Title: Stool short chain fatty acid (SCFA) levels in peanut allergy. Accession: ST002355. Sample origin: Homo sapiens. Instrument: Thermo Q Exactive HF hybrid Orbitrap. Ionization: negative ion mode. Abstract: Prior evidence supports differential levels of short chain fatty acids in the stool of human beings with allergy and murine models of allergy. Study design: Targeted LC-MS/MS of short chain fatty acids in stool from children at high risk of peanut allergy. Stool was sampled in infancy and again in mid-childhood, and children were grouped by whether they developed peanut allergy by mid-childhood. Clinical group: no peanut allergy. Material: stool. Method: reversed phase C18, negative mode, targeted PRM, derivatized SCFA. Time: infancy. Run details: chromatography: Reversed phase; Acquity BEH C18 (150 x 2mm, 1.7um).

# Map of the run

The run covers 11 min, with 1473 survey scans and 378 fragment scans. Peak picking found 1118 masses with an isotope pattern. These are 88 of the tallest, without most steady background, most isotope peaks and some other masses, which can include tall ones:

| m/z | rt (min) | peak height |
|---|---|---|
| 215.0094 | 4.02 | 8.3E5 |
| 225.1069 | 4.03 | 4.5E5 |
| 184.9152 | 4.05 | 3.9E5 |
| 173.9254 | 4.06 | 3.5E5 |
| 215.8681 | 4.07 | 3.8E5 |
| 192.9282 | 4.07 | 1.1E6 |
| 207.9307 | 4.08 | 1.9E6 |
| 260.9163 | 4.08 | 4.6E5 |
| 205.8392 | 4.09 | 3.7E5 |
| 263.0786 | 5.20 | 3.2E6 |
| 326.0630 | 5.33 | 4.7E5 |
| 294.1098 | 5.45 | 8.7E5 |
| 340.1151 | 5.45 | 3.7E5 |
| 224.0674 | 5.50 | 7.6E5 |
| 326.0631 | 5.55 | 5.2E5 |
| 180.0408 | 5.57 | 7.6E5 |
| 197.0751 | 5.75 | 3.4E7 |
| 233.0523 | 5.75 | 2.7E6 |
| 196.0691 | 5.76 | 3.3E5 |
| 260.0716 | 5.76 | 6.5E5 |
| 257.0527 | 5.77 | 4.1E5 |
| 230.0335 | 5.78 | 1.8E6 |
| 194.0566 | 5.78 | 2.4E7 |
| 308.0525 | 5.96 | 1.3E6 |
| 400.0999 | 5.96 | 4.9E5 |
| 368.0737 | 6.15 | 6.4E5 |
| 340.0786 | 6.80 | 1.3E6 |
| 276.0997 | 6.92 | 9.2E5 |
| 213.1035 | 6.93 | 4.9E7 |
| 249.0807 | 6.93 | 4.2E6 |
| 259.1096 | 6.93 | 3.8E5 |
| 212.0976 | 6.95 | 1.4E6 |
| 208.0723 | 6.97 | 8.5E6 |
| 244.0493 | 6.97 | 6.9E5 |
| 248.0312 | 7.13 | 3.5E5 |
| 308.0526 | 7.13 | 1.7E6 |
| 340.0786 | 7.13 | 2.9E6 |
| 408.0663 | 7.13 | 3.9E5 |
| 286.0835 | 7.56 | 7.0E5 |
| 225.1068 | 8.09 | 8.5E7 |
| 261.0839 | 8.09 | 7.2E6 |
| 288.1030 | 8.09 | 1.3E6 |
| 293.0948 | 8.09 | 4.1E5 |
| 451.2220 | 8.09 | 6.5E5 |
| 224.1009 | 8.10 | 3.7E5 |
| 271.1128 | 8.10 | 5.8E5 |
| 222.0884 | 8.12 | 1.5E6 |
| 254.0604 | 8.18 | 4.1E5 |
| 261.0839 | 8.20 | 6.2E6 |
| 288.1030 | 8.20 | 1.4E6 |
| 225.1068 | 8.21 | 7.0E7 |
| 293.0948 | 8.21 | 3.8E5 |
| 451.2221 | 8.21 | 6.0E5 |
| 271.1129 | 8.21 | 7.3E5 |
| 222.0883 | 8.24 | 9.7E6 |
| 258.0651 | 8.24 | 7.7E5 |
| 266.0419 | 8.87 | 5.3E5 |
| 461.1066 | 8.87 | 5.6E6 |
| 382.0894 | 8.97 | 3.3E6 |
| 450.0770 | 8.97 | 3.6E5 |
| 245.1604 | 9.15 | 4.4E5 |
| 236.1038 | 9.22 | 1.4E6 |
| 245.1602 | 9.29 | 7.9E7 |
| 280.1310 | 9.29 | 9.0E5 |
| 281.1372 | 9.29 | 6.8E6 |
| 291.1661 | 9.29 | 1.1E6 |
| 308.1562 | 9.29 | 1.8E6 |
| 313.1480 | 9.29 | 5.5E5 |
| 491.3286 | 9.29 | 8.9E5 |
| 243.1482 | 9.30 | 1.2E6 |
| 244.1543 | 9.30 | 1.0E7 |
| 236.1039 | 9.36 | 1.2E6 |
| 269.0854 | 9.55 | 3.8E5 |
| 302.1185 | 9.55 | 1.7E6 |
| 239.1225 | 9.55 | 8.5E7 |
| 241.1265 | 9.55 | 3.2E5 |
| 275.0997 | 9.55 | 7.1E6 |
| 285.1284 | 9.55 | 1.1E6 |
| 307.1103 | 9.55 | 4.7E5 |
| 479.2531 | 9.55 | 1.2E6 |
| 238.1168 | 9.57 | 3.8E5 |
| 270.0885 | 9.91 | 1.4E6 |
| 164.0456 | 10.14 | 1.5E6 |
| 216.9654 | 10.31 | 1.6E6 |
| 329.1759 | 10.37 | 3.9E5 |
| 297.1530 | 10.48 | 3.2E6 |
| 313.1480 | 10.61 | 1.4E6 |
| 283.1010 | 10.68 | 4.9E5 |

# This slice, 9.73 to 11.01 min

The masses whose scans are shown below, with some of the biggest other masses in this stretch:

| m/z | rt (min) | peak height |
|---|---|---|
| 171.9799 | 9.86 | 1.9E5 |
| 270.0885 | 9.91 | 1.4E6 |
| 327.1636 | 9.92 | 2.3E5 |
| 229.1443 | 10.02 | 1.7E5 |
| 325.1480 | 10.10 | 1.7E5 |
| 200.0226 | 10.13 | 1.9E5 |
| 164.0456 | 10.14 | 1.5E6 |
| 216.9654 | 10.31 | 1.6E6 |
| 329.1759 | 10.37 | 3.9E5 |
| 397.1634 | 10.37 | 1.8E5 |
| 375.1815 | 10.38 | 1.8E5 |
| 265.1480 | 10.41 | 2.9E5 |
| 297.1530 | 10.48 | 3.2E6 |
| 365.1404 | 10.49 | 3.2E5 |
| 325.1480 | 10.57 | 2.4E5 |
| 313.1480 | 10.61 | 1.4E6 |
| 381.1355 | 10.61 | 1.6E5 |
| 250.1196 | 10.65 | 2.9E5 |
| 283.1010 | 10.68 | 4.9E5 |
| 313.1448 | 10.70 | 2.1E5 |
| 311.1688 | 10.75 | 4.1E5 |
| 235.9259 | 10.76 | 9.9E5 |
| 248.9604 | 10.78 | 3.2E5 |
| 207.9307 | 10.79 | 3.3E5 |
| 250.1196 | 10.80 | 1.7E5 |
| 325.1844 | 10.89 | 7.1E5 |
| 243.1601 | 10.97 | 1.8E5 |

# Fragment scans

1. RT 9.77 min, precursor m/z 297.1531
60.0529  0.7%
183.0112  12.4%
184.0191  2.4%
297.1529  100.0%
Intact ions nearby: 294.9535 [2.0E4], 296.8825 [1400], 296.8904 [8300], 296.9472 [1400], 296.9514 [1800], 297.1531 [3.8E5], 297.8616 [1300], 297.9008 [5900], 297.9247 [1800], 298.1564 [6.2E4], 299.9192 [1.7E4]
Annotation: C16H25O3S-; most likely C16H26O3S as [M-H]-. No structure assigned. Class: Benzene and substituted derivatives. A better scan would help confirm this.
Chance of each structure for C16H26O3S [M-H]-:
- 4-decan-3-ylbenzenesulfonic acid, CCCCCCCC(CC)c1ccc(S(=O)(=O)O)cc1 (0.17)
- 4-decan-2-ylbenzenesulfonic acid, CCCCCCCCC(C)c1ccc(S(=O)(=O)O)cc1 (0.06)
- 4-decylbenzenesulfonic acid, CCCCCCCCCCc1ccc(S(=O)(=O)O)cc1 (0.04)
- 4-decan-5-ylbenzenesulfonic acid, CCCCCC(CCCC)c1ccc(S(=O)(=O)O)cc1 (0.04)
- C10-LAS, CCCCCCC(CCC)c1ccc(S(=O)(=O)O)cc1 (0.03)
- other (0.66)
Fragment ions:
- 183.0112 = C8H7O3S- loss of C8H18
- 184.0191 = C8H8O3S-•
- 297.1529 = C16H25O3S- (precursor)

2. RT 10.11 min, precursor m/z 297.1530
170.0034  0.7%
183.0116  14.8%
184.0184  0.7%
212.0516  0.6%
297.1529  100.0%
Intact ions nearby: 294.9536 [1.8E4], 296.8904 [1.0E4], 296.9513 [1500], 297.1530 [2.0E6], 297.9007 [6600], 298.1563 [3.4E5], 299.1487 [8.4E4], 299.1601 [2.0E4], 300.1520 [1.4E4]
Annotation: C16H25O3S-; most likely C16H26O3S as [M-H]-. No structure assigned. Class: Benzene and substituted derivatives.
Chance of each structure for C16H26O3S [M-H]-:
- 4-decan-3-ylbenzenesulfonic acid, CCCCCCCC(CC)c1ccc(S(=O)(=O)O)cc1 (0.19)
- 4-decan-2-ylbenzenesulfonic acid, CCCCCCCCC(C)c1ccc(S(=O)(=O)O)cc1 (0.07)
- 4-decylbenzenesulfonic acid, CCCCCCCCCCc1ccc(S(=O)(=O)O)cc1 (0.05)
- 4-decan-5-ylbenzenesulfonic acid, CCCCCC(CCCC)c1ccc(S(=O)(=O)O)cc1 (0.04)
- C10-LAS, CCCCCCC(CCC)c1ccc(S(=O)(=O)O)cc1 (0.04)
- other (0.61)
Fragment ions:
- 183.0116 = C8H7O3S- loss of C8H18
- 297.1529 = C16H25O3S- (precursor)

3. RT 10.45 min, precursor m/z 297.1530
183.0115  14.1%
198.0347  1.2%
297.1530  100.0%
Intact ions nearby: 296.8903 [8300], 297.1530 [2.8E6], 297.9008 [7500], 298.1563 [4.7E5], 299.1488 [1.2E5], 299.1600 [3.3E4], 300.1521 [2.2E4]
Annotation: C16H25O3S-; most likely C16H26O3S as [M-H]-. No structure assigned. Class: Benzene and substituted derivatives.
Chance of each structure for C16H26O3S [M-H]-:
- 4-decan-3-ylbenzenesulfonic acid, CCCCCCCC(CC)c1ccc(S(=O)(=O)O)cc1 (0.19)
- 4-decan-2-ylbenzenesulfonic acid, CCCCCCCCC(C)c1ccc(S(=O)(=O)O)cc1 (0.07)
- 4-decylbenzenesulfonic acid, CCCCCCCCCCc1ccc(S(=O)(=O)O)cc1 (0.05)
- 4-decan-5-ylbenzenesulfonic acid, CCCCCC(CCCC)c1ccc(S(=O)(=O)O)cc1 (0.04)
- C10-LAS, CCCCCCC(CCC)c1ccc(S(=O)(=O)O)cc1 (0.04)
- other (0.61)
Fragment ions:
- 183.0115 = C8H7O3S- loss of C8H18
- 297.1530 = C16H25O3S- (precursor)

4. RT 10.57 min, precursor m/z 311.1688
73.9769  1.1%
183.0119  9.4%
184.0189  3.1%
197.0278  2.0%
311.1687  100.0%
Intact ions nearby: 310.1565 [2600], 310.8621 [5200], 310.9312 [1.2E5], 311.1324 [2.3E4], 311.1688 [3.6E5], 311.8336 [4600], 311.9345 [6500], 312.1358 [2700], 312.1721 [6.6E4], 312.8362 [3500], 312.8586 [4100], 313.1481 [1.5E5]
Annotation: C17H27O3S-; most likely C17H28O3S as [M-H]-. No structure assigned. Class: Benzene and substituted derivatives.
Chance of each structure for C17H28O3S [M-H]-:
- 4-undecan-3-ylbenzenesulfonic acid, CCCCCCCCC(CC)c1ccc(S(=O)(=O)O)cc1 (0.13)
- 4-undecan-6-ylbenzenesulfonic acid, CCCCCC(CCCCC)c1ccc(S(=O)(=O)O)cc1 (0.11)
- C11-LAS, CCCCCCC(CCCC)c1ccc(S(=O)(=O)O)cc1 (0.07)
- 4-undecan-2-ylbenzenesulfonic acid, CCCCCCCCCC(C)c1ccc(S(=O)(=O)O)cc1 (0.07)
- other (0.62)
Fragment ions:
- 183.0119 = C8H7O3S- loss of C9H20
- 184.0189 = C8H8O3S-•
- 197.0278 = C9H9O3S- loss of C8H18
- 311.1687 = C17H27O3S- (precursor)

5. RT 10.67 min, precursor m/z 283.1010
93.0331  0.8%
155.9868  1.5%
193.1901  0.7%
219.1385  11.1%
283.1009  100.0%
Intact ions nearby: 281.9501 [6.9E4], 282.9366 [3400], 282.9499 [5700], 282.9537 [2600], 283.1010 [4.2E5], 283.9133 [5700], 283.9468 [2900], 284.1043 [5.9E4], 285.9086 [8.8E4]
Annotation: [M-H]- of C14H20O4S; best candidate, uncertain: 4-octanoylbenzenesulfonic acid, CCCCCCCC(=O)c1ccc(S(=O)(=O)O)cc1.
Chance of each structure for C14H20O4S [M-H]-:
- 4-octanoylbenzenesulfonic acid, CCCCCCCC(=O)c1ccc(S(=O)(=O)O)cc1 (0.67)
- other (0.33)
Fragment ions:
- 219.1385 = C14H19O2- loss of O2S
- 283.1009 = C14H19O4S- (precursor)

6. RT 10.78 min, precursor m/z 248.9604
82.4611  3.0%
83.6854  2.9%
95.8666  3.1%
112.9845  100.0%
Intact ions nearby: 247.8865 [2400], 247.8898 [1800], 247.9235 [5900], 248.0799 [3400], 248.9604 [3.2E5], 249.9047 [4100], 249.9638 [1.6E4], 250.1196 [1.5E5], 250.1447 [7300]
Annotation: Probably not a sample metabolite as such: salt cluster ion, C4H4O8Na3-. A better scan would help confirm this.

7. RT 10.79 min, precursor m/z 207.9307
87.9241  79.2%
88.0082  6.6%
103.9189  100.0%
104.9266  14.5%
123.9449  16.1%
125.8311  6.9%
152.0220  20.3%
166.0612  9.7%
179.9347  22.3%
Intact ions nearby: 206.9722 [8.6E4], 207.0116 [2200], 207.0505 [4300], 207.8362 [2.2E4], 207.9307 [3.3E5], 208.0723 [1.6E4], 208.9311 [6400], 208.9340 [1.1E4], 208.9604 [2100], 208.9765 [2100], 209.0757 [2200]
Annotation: Reads as inorganic or metal-containing ion.

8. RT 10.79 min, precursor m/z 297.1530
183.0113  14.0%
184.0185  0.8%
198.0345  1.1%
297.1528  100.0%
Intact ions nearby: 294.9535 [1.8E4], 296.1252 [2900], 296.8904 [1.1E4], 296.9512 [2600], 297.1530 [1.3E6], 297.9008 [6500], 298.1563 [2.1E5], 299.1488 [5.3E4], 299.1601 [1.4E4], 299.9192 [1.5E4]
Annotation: C16H25O3S-; most likely C16H26O3S as [M-H]-. No structure assigned. Class: Benzene and substituted derivatives.
Chance of each structure for C16H26O3S [M-H]-:
- 4-decan-3-ylbenzenesulfonic acid, CCCCCCCC(CC)c1ccc(S(=O)(=O)O)cc1 (0.19)
- 4-decan-2-ylbenzenesulfonic acid, CCCCCCCCC(C)c1ccc(S(=O)(=O)O)cc1 (0.07)
- 4-decylbenzenesulfonic acid, CCCCCCCCCCc1ccc(S(=O)(=O)O)cc1 (0.05)
- 4-decan-5-ylbenzenesulfonic acid, CCCCCC(CCCC)c1ccc(S(=O)(=O)O)cc1 (0.04)
- C10-LAS, CCCCCCC(CCC)c1ccc(S(=O)(=O)O)cc1 (0.04)
- other (0.61)
Fragment ions:
- 183.0113 = C8H7O3S- loss of C8H18
- 297.1528 = C16H25O3S- (precursor)

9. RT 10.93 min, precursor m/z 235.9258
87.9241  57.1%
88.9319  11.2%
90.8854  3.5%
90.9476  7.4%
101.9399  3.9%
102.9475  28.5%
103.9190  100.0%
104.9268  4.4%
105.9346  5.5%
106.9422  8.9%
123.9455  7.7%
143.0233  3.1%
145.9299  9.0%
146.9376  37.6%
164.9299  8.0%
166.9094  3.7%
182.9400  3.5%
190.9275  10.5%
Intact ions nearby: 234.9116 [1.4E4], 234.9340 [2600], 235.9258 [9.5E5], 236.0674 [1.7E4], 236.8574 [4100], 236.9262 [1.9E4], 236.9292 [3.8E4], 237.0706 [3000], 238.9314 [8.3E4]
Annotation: Reads as inorganic or metal-containing ion.

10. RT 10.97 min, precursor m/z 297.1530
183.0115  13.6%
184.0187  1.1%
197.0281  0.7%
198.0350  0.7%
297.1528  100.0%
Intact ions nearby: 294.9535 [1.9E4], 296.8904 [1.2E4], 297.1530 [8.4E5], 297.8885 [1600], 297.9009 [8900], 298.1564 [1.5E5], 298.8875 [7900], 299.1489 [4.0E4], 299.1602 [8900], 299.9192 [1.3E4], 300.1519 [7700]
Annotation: C16H25O3S-; most likely C16H26O3S as [M-H]-. No structure assigned. Class: Benzene and substituted derivatives.
Chance of each structure for C16H26O3S [M-H]-:
- 4-decan-3-ylbenzenesulfonic acid, CCCCCCCC(CC)c1ccc(S(=O)(=O)O)cc1 (0.19)
- 4-decan-2-ylbenzenesulfonic acid, CCCCCCCCC(C)c1ccc(S(=O)(=O)O)cc1 (0.07)
- 4-decylbenzenesulfonic acid, CCCCCCCCCCc1ccc(S(=O)(=O)O)cc1 (0.05)
- 4-decan-5-ylbenzenesulfonic acid, CCCCCC(CCCC)c1ccc(S(=O)(=O)O)cc1 (0.04)
- C10-LAS, CCCCCCC(CCC)c1ccc(S(=O)(=O)O)cc1 (0.04)
- other (0.61)
Fragment ions:
- 183.0115 = C8H7O3S- loss of C8H18
- 297.1528 = C16H25O3S- (precursor)

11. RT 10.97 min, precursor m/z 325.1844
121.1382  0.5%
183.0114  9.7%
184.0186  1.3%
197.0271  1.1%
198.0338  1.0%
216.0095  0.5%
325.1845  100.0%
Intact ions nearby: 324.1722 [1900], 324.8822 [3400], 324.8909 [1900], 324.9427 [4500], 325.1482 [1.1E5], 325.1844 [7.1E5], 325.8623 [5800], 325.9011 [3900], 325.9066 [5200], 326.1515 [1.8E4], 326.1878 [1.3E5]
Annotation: Tentatively 4-dodecan-6-ylbenzenesulfonic acid, CCCCCCC(CCCCC)c1ccc(S(=O)(=O)O)cc1 or a related isomer (C18H30O3S, [M-H]-). Class: Benzene and substituted derivatives.
Fragment ions:
- 183.0114 = C8H7O3S- loss of C10H22
- 184.0186 = C8H8O3S-•
- 197.0271 = C9H9O3S- loss of C9H20
- 325.1845 = C18H29O3S- (precursor)

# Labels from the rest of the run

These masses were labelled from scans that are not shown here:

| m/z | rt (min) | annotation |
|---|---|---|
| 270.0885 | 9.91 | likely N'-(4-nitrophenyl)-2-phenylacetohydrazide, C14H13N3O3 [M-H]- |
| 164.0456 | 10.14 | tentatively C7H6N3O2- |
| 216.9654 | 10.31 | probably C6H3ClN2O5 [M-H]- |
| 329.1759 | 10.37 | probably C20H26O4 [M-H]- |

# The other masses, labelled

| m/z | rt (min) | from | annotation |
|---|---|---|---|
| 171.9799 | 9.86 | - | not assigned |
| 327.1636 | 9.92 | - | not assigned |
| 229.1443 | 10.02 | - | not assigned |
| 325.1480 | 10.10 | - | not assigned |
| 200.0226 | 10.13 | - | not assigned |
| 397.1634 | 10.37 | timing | probably [M-H+HCOONa]- of the molecule that gives 329.1759 (C20H26O4) |
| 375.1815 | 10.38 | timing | probably [M+HCOO]- of the molecule that gives 329.1759 (C20H26O4) |
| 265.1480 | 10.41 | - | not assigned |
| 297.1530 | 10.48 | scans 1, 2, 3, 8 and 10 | probably C16H26O3S [M-H]- |
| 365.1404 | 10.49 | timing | probably [M-H+HCOONa]- of the molecule that gives 297.1530 (C16H26O3S) |
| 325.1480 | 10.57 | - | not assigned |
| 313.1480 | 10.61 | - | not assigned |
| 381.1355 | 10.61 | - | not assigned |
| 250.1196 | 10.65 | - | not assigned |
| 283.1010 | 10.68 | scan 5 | tentatively 4-octanoylbenzenesulfonic acid, C14H20O4S [M-H]-, usually a lab contaminant |
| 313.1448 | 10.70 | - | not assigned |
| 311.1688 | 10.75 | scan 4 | probably C17H28O3S [M-H]- |
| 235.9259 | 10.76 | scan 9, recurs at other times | probably an inorganic or metal-containing ion (perhaps background, or a peak's tail) |
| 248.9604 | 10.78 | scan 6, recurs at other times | probably a salt cluster ion (perhaps background, or a peak's tail) |
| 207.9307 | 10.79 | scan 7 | probably an inorganic or metal-containing ion |
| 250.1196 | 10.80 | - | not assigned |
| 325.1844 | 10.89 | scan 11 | tentatively 4-dodecan-6-ylbenzenesulfonic acid or an isomer, C18H30O3S [M-H]-, usually a lab contaminant |
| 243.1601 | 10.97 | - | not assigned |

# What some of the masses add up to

- At 10.37 min, 3 masses probably come from one molecule, C20H26O4: 329.1759 [M-H]-, 375.1815 [M+HCOO]- and 397.1634 [M-H+HCOONa]-.
- At 10.48 min, 2 masses probably come from one molecule, C16H26O3S: 297.1530 [M-H]- and 365.1404 [M-H+HCOONa]-.